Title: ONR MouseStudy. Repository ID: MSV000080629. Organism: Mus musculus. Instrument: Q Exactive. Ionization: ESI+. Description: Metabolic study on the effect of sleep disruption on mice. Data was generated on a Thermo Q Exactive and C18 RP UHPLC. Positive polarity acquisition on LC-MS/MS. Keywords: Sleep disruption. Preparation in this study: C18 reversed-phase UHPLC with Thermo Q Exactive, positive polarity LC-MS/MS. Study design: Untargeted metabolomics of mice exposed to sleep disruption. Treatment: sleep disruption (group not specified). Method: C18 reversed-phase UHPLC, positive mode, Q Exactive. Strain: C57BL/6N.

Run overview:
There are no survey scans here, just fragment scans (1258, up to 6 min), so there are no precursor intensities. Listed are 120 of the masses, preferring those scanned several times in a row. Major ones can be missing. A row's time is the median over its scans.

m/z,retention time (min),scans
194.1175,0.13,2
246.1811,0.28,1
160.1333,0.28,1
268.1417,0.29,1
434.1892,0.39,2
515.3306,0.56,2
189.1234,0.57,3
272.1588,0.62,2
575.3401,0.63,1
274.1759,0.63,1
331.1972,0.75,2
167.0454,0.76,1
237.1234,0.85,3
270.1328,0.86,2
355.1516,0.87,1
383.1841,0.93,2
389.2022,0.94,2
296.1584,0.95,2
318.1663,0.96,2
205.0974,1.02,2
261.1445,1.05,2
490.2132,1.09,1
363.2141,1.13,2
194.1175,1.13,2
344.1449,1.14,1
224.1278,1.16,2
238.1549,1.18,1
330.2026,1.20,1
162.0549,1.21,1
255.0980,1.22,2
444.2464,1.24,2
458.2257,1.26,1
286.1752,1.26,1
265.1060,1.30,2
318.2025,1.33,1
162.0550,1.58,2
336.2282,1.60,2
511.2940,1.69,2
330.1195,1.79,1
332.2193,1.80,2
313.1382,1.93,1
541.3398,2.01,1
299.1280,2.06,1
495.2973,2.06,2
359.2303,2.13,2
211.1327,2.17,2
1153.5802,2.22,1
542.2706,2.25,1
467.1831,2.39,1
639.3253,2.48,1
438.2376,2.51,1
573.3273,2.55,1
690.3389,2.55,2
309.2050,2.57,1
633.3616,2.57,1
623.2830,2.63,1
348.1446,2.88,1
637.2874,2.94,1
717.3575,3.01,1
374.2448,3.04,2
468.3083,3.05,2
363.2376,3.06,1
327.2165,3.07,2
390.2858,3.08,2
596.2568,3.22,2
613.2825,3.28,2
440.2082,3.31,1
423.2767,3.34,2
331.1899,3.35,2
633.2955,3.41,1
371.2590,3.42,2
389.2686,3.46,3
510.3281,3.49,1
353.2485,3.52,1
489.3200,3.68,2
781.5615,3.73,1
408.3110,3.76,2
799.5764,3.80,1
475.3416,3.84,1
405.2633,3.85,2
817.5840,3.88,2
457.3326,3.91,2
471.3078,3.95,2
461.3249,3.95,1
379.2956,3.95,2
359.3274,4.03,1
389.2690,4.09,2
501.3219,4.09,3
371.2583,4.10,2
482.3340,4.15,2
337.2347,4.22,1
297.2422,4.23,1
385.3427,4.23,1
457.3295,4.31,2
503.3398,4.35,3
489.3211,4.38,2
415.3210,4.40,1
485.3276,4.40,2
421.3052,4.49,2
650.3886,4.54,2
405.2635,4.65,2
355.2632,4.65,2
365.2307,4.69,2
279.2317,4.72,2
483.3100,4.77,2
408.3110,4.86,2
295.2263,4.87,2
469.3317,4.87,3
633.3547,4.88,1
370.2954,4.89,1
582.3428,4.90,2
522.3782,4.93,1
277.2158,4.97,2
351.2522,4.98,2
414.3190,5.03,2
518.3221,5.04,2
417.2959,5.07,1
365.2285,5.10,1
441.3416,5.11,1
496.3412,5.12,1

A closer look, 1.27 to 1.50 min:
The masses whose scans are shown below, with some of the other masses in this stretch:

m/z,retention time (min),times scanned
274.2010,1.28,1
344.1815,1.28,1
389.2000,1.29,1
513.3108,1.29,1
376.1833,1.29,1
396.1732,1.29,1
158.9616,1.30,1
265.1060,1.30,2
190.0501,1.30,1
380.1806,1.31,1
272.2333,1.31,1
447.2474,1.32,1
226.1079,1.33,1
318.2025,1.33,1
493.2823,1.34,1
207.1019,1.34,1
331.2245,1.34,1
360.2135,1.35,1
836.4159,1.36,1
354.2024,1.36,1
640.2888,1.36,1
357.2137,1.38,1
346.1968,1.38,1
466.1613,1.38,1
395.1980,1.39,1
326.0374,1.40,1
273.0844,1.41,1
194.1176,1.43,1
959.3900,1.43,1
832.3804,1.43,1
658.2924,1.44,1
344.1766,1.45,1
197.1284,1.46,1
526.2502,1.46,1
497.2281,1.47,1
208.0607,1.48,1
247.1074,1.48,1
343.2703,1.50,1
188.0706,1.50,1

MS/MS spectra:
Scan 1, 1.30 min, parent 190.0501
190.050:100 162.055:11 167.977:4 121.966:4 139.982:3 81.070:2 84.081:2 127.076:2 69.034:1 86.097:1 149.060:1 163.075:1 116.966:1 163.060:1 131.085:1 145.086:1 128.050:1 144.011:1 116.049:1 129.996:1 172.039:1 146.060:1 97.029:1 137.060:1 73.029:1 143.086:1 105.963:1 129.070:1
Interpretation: The ion is C10H8NO3+. This scan alone may not settle the call.

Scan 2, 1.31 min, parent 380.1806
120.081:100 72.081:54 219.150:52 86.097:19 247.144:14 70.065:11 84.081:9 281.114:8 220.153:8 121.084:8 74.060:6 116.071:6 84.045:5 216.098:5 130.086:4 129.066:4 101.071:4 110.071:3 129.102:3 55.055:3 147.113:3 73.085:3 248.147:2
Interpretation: [M+H]+ of C18H25N3O6; a weak lead is Val-Phe-Asp, CC(C)C(N)C(=O)NC(Cc1ccccc1)C(=O)NC(CC(=O)O)C(=O)O or something close to it. Confidence 0.62.
Peaks:
70.065 C4H8N+
72.081 C4H10N+
74.060 C3H8NO+
84.045 C4H6NO+
84.081 C5H10N+
86.097 C5H12N+
116.071 C5H10NO2+
120.081 C8H10N+
129.066 C5H9N2O2+
130.086 C6H12NO2+
216.098 C8H14N3O4+
219.150 C13H19N2O+
247.144 C14H19N2O2+
281.114 C13H17N2O5+ (C5H9NO lost)

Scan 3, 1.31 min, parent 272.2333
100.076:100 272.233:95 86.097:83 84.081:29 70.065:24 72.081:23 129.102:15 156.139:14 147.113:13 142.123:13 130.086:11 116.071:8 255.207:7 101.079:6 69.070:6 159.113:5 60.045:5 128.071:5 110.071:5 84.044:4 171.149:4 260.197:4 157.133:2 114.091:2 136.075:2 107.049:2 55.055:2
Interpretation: Ion C14H30N3O2+, likely [M+H]+ of C14H29N3O2; structure open. Confidence 0.88.
Peaks:
60.045 C2H6NO+
69.070 C5H9+
70.065 C4H8N+
72.081 C4H10N+
84.044 C4H6NO+
84.081 C5H10N+
86.097 C5H12N+
100.076 C5H10NO+
110.071 C5H8N3+
116.071 C5H10NO2+
128.071 C6H10NO2+
129.102 C6H13N2O+
130.086 C6H12NO2+
142.123 C8H16NO+
147.113 C6H15N2O2+
156.139 C9H18NO+
159.113 C7H15N2O2+
255.207 C14H27N2O2+ (NH3 lost)
272.233 C14H30N3O2+ precursor

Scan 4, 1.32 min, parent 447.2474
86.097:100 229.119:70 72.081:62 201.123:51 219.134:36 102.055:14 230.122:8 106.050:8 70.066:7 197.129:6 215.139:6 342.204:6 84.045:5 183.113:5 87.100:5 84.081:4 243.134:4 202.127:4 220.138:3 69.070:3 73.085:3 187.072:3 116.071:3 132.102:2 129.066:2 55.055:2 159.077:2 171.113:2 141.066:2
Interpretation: Ion C19H35N4O8+, likely [M+H]+ of C19H34N4O8; structure open. Confidence 0.95.
Peaks:
70.066 C4H8N+
72.081 C4H10N+
84.045 C4H6NO+
84.081 C5H10N+
86.097 C5H12N+
102.055 C4H8NO2+
106.050 C3H8NO3+
183.113 C9H15N2O2+
197.129 C10H17N2O2+
201.123 C9H17N2O3+
215.139 C10H19N2O3+
219.134 C9H19N2O4+
229.119 C10H17N2O4+
243.134 C11H19N2O4+
Ranked candidates for C19H34N4O8 [M+H]+:
CC(C)CC(NC(=O)C(CO)NC(=O)C(CCC(=O)O)NC(=O)C(N)C(C)C)C(=O)O (in silico) (0.19)
not listed (0.81)

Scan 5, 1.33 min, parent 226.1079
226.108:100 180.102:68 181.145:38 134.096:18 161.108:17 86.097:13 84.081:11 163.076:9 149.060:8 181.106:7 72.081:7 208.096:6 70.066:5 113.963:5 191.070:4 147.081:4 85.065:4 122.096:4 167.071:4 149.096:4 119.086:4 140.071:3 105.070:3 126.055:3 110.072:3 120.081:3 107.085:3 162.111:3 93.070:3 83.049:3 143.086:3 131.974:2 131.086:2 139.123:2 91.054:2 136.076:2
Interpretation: The ion is C11H16NO4+. Possibly formed in the source. Confidence 0.99.
Peaks:
70.066 C4H8N+
72.081 C4H10N+
84.081 C5H10N+
85.065 C5H9O+
86.097 C5H12N+
105.070 C8H9+
107.085 C8H11+
119.086 C9H11+
120.081 C8H10N+
122.096 C8H12N+
126.055 C6H8NO2+
134.096 C9H12N+ (C2H4O4 lost)
140.071 C7H10NO2+ (C4H6O2 lost)
147.081 C10H11O+ (CH5NO3 lost)
149.060 C9H9O2+ (C2H7NO2 lost)
149.096 C10H13O+ (CH3NO3 lost)
163.076 C10H11O2+ (CH5NO2 lost)
167.071 C9H11O3+ (C2H5NO lost)
180.102 C10H14NO2+ (CH2O2 lost)
191.070 C11H11O3+ (H2O + NH3 lost)
208.096 C11H14NO3+ (H2O lost)
226.108 C11H16NO4+ precursor

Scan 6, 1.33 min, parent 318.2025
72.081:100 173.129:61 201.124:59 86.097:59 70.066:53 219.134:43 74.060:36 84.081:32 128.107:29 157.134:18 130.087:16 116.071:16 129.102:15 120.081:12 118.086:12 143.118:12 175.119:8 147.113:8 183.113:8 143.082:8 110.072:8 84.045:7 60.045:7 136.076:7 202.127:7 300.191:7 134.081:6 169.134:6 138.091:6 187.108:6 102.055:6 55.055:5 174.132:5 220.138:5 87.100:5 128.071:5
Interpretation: Ion C14H28N3O5+, likely [M+H]+ of C14H27N3O5; structure open. Confidence 0.98.
Peaks:
55.055 C4H7+
60.045 C2H6NO+
70.066 C4H8N+
72.081 C4H10N+
74.060 C3H8NO+
84.045 C4H6NO+
84.081 C5H10N+
86.097 C5H12N+
102.055 C4H8NO2+
110.072 C5H8N3+
116.071 C5H10NO2+
118.086 C5H12NO2+
120.081 C8H10N+
128.071 C6H10NO2+
128.107 C7H14NO+
129.102 C6H13N2O+
130.087 C6H12NO2+
134.081 C5H12NO3+
136.076 C8H10NO+
138.091 C8H12NO+
143.082 C6H11N2O2+
143.118 C7H15N2O+
147.113 C6H15N2O2+
157.134 C8H17N2O+
169.134 C9H17N2O+
173.129 C8H17N2O2+
183.113 C9H15N2O2+
187.108 C8H15N2O3+
201.124 C9H17N2O3+
219.134 C9H19N2O4+ (C5H9NO lost)
300.191 C14H26N3O4+ (H2O lost)
Ranked candidates for C14H27N3O5 [M+H]+:
Val-Thr-Val, CC(C)C(N)C(=O)NC(C(=O)NC(C(=O)O)C(C)C)C(C)O (0.26)
not listed (0.74)

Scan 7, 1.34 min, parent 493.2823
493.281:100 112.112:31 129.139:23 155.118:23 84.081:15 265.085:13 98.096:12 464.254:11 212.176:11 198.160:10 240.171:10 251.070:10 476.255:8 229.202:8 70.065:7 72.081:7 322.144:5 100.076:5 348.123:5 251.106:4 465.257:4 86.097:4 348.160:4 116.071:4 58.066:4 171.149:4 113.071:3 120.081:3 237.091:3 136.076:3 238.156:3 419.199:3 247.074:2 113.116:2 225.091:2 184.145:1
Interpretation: [M+H]+ of C28H36N4O4; a weak lead is O=C1CC2NCCCNCCCCN(CCCN1)C(=O)C1c3c(cccc32)OC1c1ccc(O)cc1 or something close to it. Confidence 0.51.
Peaks:
58.066 C3H8N+
70.065 C4H8N+
72.081 C4H10N+
84.081 C5H10N+
86.097 C5H12N+
98.096 C6H12N+
100.076 C5H10NO+
112.112 C7H14N+
113.071 C5H9N2O+
116.071 C5H10NO2+
120.081 C8H10N+
129.139 C7H17N2+
136.076 C8H10NO+
155.118 C8H15N2O+
171.149 C9H19N2O+
184.145 C9H18N3O+
198.160 C10H20N3O+
212.176 C11H22N3O+
225.091 C15H13O2+
229.202 C11H25N4O+
237.091 C16H13O2+
238.156 C12H20N3O2+
240.171 C12H22N3O2+
251.070 C16H11O3+
251.106 C17H15O2+
265.085 C17H13O3+
322.144 C20H20NO3+
348.123 C21H18NO4+
348.160 C22H22NO3+
419.199 C25H27N2O4+ (C3H10N2 lost)
464.254 C27H34N3O4+ (CH3N lost)
476.255 C28H34N3O4+ (NH3 lost)
493.281 C28H37N4O4+ precursor

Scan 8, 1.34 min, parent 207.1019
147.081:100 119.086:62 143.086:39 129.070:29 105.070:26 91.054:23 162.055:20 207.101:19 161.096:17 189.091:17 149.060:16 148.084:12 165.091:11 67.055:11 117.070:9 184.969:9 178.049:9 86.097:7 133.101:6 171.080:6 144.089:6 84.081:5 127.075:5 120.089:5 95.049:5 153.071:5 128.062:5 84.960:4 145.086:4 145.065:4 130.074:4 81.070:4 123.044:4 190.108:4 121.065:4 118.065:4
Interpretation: The ion is C12H15O3+. Confidence 1.00.
Peaks:
67.055 C5H7+
81.070 C6H9+
91.054 C7H7+
95.049 C6H7O+
105.070 C8H9+
117.070 C9H9+ (C3H6O3 lost)
119.086 C9H11+ (C3H4O3 lost)
127.075 C7H11O2+ (C5H4O lost)
129.070 C10H9+ (C2H6O3 lost)
133.101 C10H13+ (C2H2O3 lost)
143.086 C11H11+ (CH2O2 + H2O lost)
145.065 C10H9O+ (C2H6O2 lost)
147.081 C10H11O+ (C2H4O2 lost)
149.060 C9H9O2+ (C3H6O lost)
153.071 C12H9+ (3 H2O lost)
161.096 C11H13O+ (CH2O2 lost)
165.091 C10H13O2+ (C2H2O lost)
171.080 C12H11O+ (2 H2O lost)
189.091 C12H13O2+ (H2O lost)
207.101 C12H15O3+ precursor

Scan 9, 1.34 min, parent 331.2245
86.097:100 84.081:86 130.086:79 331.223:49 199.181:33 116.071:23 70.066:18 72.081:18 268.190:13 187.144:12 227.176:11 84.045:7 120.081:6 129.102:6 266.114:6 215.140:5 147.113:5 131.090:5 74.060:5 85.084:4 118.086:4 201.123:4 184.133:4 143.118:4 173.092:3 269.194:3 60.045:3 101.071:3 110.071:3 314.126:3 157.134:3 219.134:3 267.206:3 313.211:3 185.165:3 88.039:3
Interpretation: Ion formula probably C16H31N2O5+. This scan alone may not settle the call. Confidence 0.64.
Peaks:
70.066 C4H8N+
72.081 C4H10N+
74.060 C3H8NO+
84.045 C4H6NO+
84.081 C5H10N+
86.097 C5H12N+
116.071 C5H10NO2+
118.086 C5H12NO2+
120.081 C8H10N+
129.102 C6H13N2O+
130.086 C6H12NO2+
147.113 C6H15N2O2+
187.144 C9H19N2O2+
199.181 C11H23N2O+
215.140 C10H19N2O3+
227.176 C12H23N2O2+
268.190 C15H26NO3+ (CH5NO2 lost)
331.223 C16H31N2O5+ precursor

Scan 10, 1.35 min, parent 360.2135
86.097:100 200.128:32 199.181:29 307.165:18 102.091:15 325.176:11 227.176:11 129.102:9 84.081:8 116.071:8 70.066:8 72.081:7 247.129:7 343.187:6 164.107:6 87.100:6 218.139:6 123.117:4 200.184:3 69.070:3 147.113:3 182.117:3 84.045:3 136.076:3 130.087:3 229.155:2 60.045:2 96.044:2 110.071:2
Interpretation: [M+H]+ of C16H29N3O6; a weak lead is Leu-Leu-Asp, CC(C)CC(N)C(=O)NC(CC(C)C)C(=O)NC(CC(=O)O)C(=O)O or something close to it. Confidence 0.51.
Peaks:
70.066 C4H8N+
72.081 C4H10N+
84.081 C5H10N+
86.097 C5H12N+
102.091 C5H12NO+
116.071 C5H10NO2+
129.102 C6H13N2O+
164.107 C10H14NO+
199.181 C11H23N2O+
200.128 C10H18NO3+
218.139 C10H20NO4+
227.176 C12H23N2O2+
247.129 C10H19N2O5+
307.165 C16H23N2O4+ (2 H2O + NH3 lost)
325.176 C16H25N2O5+ (H2O + NH3 lost)
343.187 C16H27N2O6+ (NH3 lost)
Ranked candidates for C16H29N3O6 [M+H]+:
Leu-Leu-Asp, CC(C)CC(N)C(=O)NC(CC(C)C)C(=O)NC(CC(=O)O)C(=O)O (0.30)
Leu-Ile-Asp, CCC(C)C(NC(=O)C(N)CC(C)C)C(=O)NC(CC(=O)O)C(=O)O (0.07)
Ile-Leu-Asp, CCC(C)C(N)C(=O)NC(CC(C)C)C(=O)NC(CC(=O)O)C(=O)O (0.05)
Ile-Ile-Asp, CCC(C)C(N)C(=O)NC(C(=O)NC(CC(=O)O)C(=O)O)C(C)CC (0.05)
not listed (0.53)

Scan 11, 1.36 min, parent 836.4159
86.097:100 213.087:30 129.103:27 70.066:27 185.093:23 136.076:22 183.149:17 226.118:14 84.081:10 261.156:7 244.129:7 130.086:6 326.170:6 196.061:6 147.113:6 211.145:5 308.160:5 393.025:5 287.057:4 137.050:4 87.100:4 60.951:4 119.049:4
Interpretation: The ion is C37H58N9O13+. Confidence 0.92.
Peaks:
70.066 C4H8N+
84.081 C5H10N+
86.097 C5H12N+
129.103 C6H13N2O+
130.086 C6H12NO2+
136.076 C8H10NO+
147.113 C6H15N2O2+
183.149 C10H19N2O+
185.093 C8H13N2O3+
211.145 C11H19N2O2+
244.129 C10H18N3O4+

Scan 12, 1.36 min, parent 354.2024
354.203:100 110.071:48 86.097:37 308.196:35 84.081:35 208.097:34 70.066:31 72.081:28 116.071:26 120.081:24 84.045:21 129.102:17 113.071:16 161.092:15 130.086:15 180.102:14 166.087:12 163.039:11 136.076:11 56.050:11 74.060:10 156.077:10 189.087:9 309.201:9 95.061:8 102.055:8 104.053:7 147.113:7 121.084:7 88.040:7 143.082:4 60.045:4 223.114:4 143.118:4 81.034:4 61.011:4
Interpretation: Ion formula probably C17H28N3O5+. Confidence 0.61.
Peaks:
56.050 C3H6N+
60.045 C2H6NO+
70.066 C4H8N+
72.081 C4H10N+
74.060 C3H8NO+
81.034 C5H5O+
84.045 C4H6NO+
84.081 C5H10N+
86.097 C5H12N+
88.040 C3H6NO2+
95.061 C5H7N2+
102.055 C4H8NO2+
110.071 C5H8N3+
113.071 C5H9N2O+
116.071 C5H10NO2+
120.081 C8H10N+
129.102 C6H13N2O+
130.086 C6H12NO2+
136.076 C8H10NO+
143.082 C6H11N2O2+
143.118 C7H15N2O+
147.113 C6H15N2O2+
156.077 C6H10N3O2+
161.092 C6H13N2O3+
163.039 C9H7O3+
166.087 C9H12NO2+
180.102 C10H14NO2+
189.087 C7H13N2O4+
208.097 C11H14NO3+
308.196 C16H26N3O3+ (CH2O2 lost)
354.203 C17H28N3O5+ precursor

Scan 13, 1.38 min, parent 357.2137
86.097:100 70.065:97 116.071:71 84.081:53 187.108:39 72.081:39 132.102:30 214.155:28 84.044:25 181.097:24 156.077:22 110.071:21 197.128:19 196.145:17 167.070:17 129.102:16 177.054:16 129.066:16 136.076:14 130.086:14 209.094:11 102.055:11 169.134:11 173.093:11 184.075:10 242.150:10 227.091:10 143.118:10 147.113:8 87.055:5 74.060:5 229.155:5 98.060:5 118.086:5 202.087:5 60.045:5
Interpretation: Ion C16H29N4O5+, likely [M+H]+ of C16H28N4O5; structure open. Confidence 0.95.
Peaks:
60.045 C2H6NO+
70.065 C4H8N+
72.081 C4H10N+
74.060 C3H8NO+
84.044 C4H6NO+
84.081 C5H10N+
86.097 C5H12N+
87.055 C3H7N2O+
98.060 C5H8NO+
102.055 C4H8NO2+
110.071 C5H8N3+
116.071 C5H10NO2+
118.086 C5H12NO2+
129.066 C5H9N2O2+
129.102 C6H13N2O+
130.086 C6H12NO2+
132.102 C6H14NO2+
136.076 C8H10NO+
143.118 C7H15N2O+
147.113 C6H15N2O2+
156.077 C6H10N3O2+
167.070 C9H11O3+
169.134 C9H17N2O+
173.093 C7H13N2O3+
177.054 C10H9O3+
181.097 C9H13N2O2+
184.075 C12H10NO+
187.108 C8H15N2O3+
196.145 C10H18N3O+
197.128 C10H17N2O2+
209.094 C13H11N3+•
214.155 C10H20N3O2+
227.091 C11H15O5+
229.155 C11H21N2O3+
242.150 C11H20N3O3+

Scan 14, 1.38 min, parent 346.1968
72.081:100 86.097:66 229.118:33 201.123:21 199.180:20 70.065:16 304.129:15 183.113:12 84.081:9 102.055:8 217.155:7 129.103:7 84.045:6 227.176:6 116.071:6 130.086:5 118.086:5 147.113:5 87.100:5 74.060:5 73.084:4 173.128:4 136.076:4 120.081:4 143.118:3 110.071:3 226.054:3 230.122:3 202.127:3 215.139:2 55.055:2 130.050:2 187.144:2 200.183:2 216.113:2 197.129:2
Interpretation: Ion C15H28N3O6+, likely [M+H]+ of C15H27N3O6; structure open. Confidence 0.99.
Peaks:
70.065 C4H8N+
72.081 C4H10N+
74.060 C3H8NO+
84.045 C4H6NO+
84.081 C5H10N+
86.097 C5H12N+
102.055 C4H8NO2+
116.071 C5H10NO2+
118.086 C5H12NO2+
129.103 C6H13N2O+
130.086 C6H12NO2+
147.113 C6H15N2O2+
173.128 C8H17N2O2+
183.113 C9H15N2O2+
199.180 C11H23N2O+
201.123 C9H17N2O3+
217.155 C10H21N2O3+
227.176 C12H23N2O2+
229.118 C10H17N2O4+

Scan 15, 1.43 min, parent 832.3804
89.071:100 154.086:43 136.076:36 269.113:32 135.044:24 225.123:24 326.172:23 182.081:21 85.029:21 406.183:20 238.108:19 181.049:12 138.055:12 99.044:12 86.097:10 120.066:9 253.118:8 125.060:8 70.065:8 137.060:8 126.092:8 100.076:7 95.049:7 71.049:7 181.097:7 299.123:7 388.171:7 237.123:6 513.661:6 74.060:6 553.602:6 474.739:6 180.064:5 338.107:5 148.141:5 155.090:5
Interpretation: Small ions: 126.092 C7H12NO+, 120.066 C4H10NO3+, 100.076 C5H10NO+, 89.071 C3H9N2O+, 86.097 C5H12N+, 85.029 C4H5O2+, 74.060 C3H8NO+, 71.049 C4H7O+, 70.065 C4H8N+.

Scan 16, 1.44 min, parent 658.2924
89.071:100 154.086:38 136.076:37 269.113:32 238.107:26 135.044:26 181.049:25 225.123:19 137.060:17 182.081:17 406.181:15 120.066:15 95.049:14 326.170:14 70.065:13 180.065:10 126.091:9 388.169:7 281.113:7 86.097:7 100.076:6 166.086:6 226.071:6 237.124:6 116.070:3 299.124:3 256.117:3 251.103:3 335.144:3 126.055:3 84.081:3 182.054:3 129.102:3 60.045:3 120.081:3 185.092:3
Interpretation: Small ions: 120.066 C4H10NO3+, 89.071 C3H9N2O+, 86.097 C5H12N+, 70.065 C4H8N+.

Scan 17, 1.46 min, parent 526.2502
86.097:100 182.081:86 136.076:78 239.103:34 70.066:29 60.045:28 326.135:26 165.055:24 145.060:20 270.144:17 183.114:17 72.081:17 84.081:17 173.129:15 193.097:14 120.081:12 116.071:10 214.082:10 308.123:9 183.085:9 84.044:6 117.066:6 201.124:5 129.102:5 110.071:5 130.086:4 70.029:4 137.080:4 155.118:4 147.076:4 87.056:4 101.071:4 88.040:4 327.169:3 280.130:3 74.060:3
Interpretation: Ion C23H36N5O9+, likely [M+H]+ of C23H35N5O9; structure open. Confidence 0.94. Class: Polypeptides.
Peaks:
60.045 C2H6NO+
70.029 C3H4NO+
70.066 C4H8N+
72.081 C4H10N+
84.044 C4H6NO+
84.081 C5H10N+
86.097 C5H12N+
110.071 C5H8N3+
116.071 C5H10NO2+
117.066 C4H9N2O2+
120.081 C8H10N+
129.102 C6H13N2O+
130.086 C6H12NO2+
136.076 C8H10NO+
145.060 C5H9N2O3+
165.055 C9H9O3+
173.129 C8H17N2O2+
182.081 C9H12NO3+
183.114 C9H15N2O2+
193.097 C10H13N2O2+
201.124 C9H17N2O3+
214.082 C8H12N3O4+
239.103 C11H15N2O4+
270.144 C12H20N3O4+
308.123 C14H18N3O5+
326.135 C14H20N3O6+
Ranked candidates for C23H35N5O9 [M+H]+:
CC(C)CC(N)C(=O)NC(CO)C(=O)NC(CO)C(=O)NCC(=O)NC(Cc1ccc(O)cc1)C(=O)O (in silico) (0.21)
not listed (0.79)

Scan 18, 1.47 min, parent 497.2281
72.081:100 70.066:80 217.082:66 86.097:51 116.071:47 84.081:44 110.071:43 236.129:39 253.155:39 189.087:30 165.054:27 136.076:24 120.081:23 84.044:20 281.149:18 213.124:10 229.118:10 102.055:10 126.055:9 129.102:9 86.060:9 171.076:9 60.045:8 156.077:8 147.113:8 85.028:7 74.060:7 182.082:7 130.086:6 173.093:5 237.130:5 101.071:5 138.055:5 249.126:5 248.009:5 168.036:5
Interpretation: Candidate ion formulas, none certain: C27H33N2O7+ 0.23. Small ions: 171.076 C7H11N2O3+, 147.113 C6H15N2O2+, 120.081 C8H10N+, 116.071 C5H10NO2+, 102.055 C4H8NO2+, 86.097 C5H12N+, 86.060 C4H8NO+, 85.028 C4H5O2+, 84.081 C5H10N+, 84.044 C4H6NO+, 74.060 C3H8NO+, 72.081 C4H10N+, 70.066 C4H8N+, 60.045 C2H6NO+.

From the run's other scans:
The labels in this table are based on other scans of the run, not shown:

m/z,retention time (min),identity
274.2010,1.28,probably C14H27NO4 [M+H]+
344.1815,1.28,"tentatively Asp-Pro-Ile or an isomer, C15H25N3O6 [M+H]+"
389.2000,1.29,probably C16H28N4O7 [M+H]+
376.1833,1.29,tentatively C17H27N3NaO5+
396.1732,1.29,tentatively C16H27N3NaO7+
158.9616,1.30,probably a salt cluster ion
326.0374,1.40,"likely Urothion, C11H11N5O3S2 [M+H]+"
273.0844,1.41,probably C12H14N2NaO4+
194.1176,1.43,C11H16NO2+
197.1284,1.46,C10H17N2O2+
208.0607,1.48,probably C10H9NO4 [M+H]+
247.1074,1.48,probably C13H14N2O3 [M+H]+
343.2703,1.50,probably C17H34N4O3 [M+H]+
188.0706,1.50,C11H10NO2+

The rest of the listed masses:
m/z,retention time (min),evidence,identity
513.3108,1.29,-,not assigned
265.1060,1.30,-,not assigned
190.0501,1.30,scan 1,probably C10H8NO3+
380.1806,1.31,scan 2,"tentatively Val-Phe-Asp or an isomer, C18H25N3O6 [M+H]+"
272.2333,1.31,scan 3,probably C14H29N3O2 [M+H]+
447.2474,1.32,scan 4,probably C19H34N4O8 [M+H]+
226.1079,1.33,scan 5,C11H16NO4+
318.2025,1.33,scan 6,probably C14H27N3O5 [M+H]+
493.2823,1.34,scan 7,"tentatively O=C1CC2NCCCNCCCCN(CCCN1)C(=O)C1c3c(cccc32)OC1c1ccc(O)cc1 or an isomer, C28H36N4O4 [M+H]+"
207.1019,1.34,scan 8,C12H15O3+
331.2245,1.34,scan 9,tentatively C16H31N2O5+
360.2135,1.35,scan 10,"tentatively Leu-Leu-Asp or an isomer, C16H29N3O6 [M+H]+"
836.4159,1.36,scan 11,C37H58N9O13+
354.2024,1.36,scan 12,tentatively C17H28N3O5+
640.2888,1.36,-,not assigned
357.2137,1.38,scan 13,probably C16H28N4O5 [M+H]+
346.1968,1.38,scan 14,probably C15H27N3O6 [M+H]+
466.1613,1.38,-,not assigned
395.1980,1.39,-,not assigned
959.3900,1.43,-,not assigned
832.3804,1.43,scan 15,not assigned
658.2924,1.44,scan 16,not assigned
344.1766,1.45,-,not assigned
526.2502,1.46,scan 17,probably C23H35N5O9 [M+H]+
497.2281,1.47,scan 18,not assigned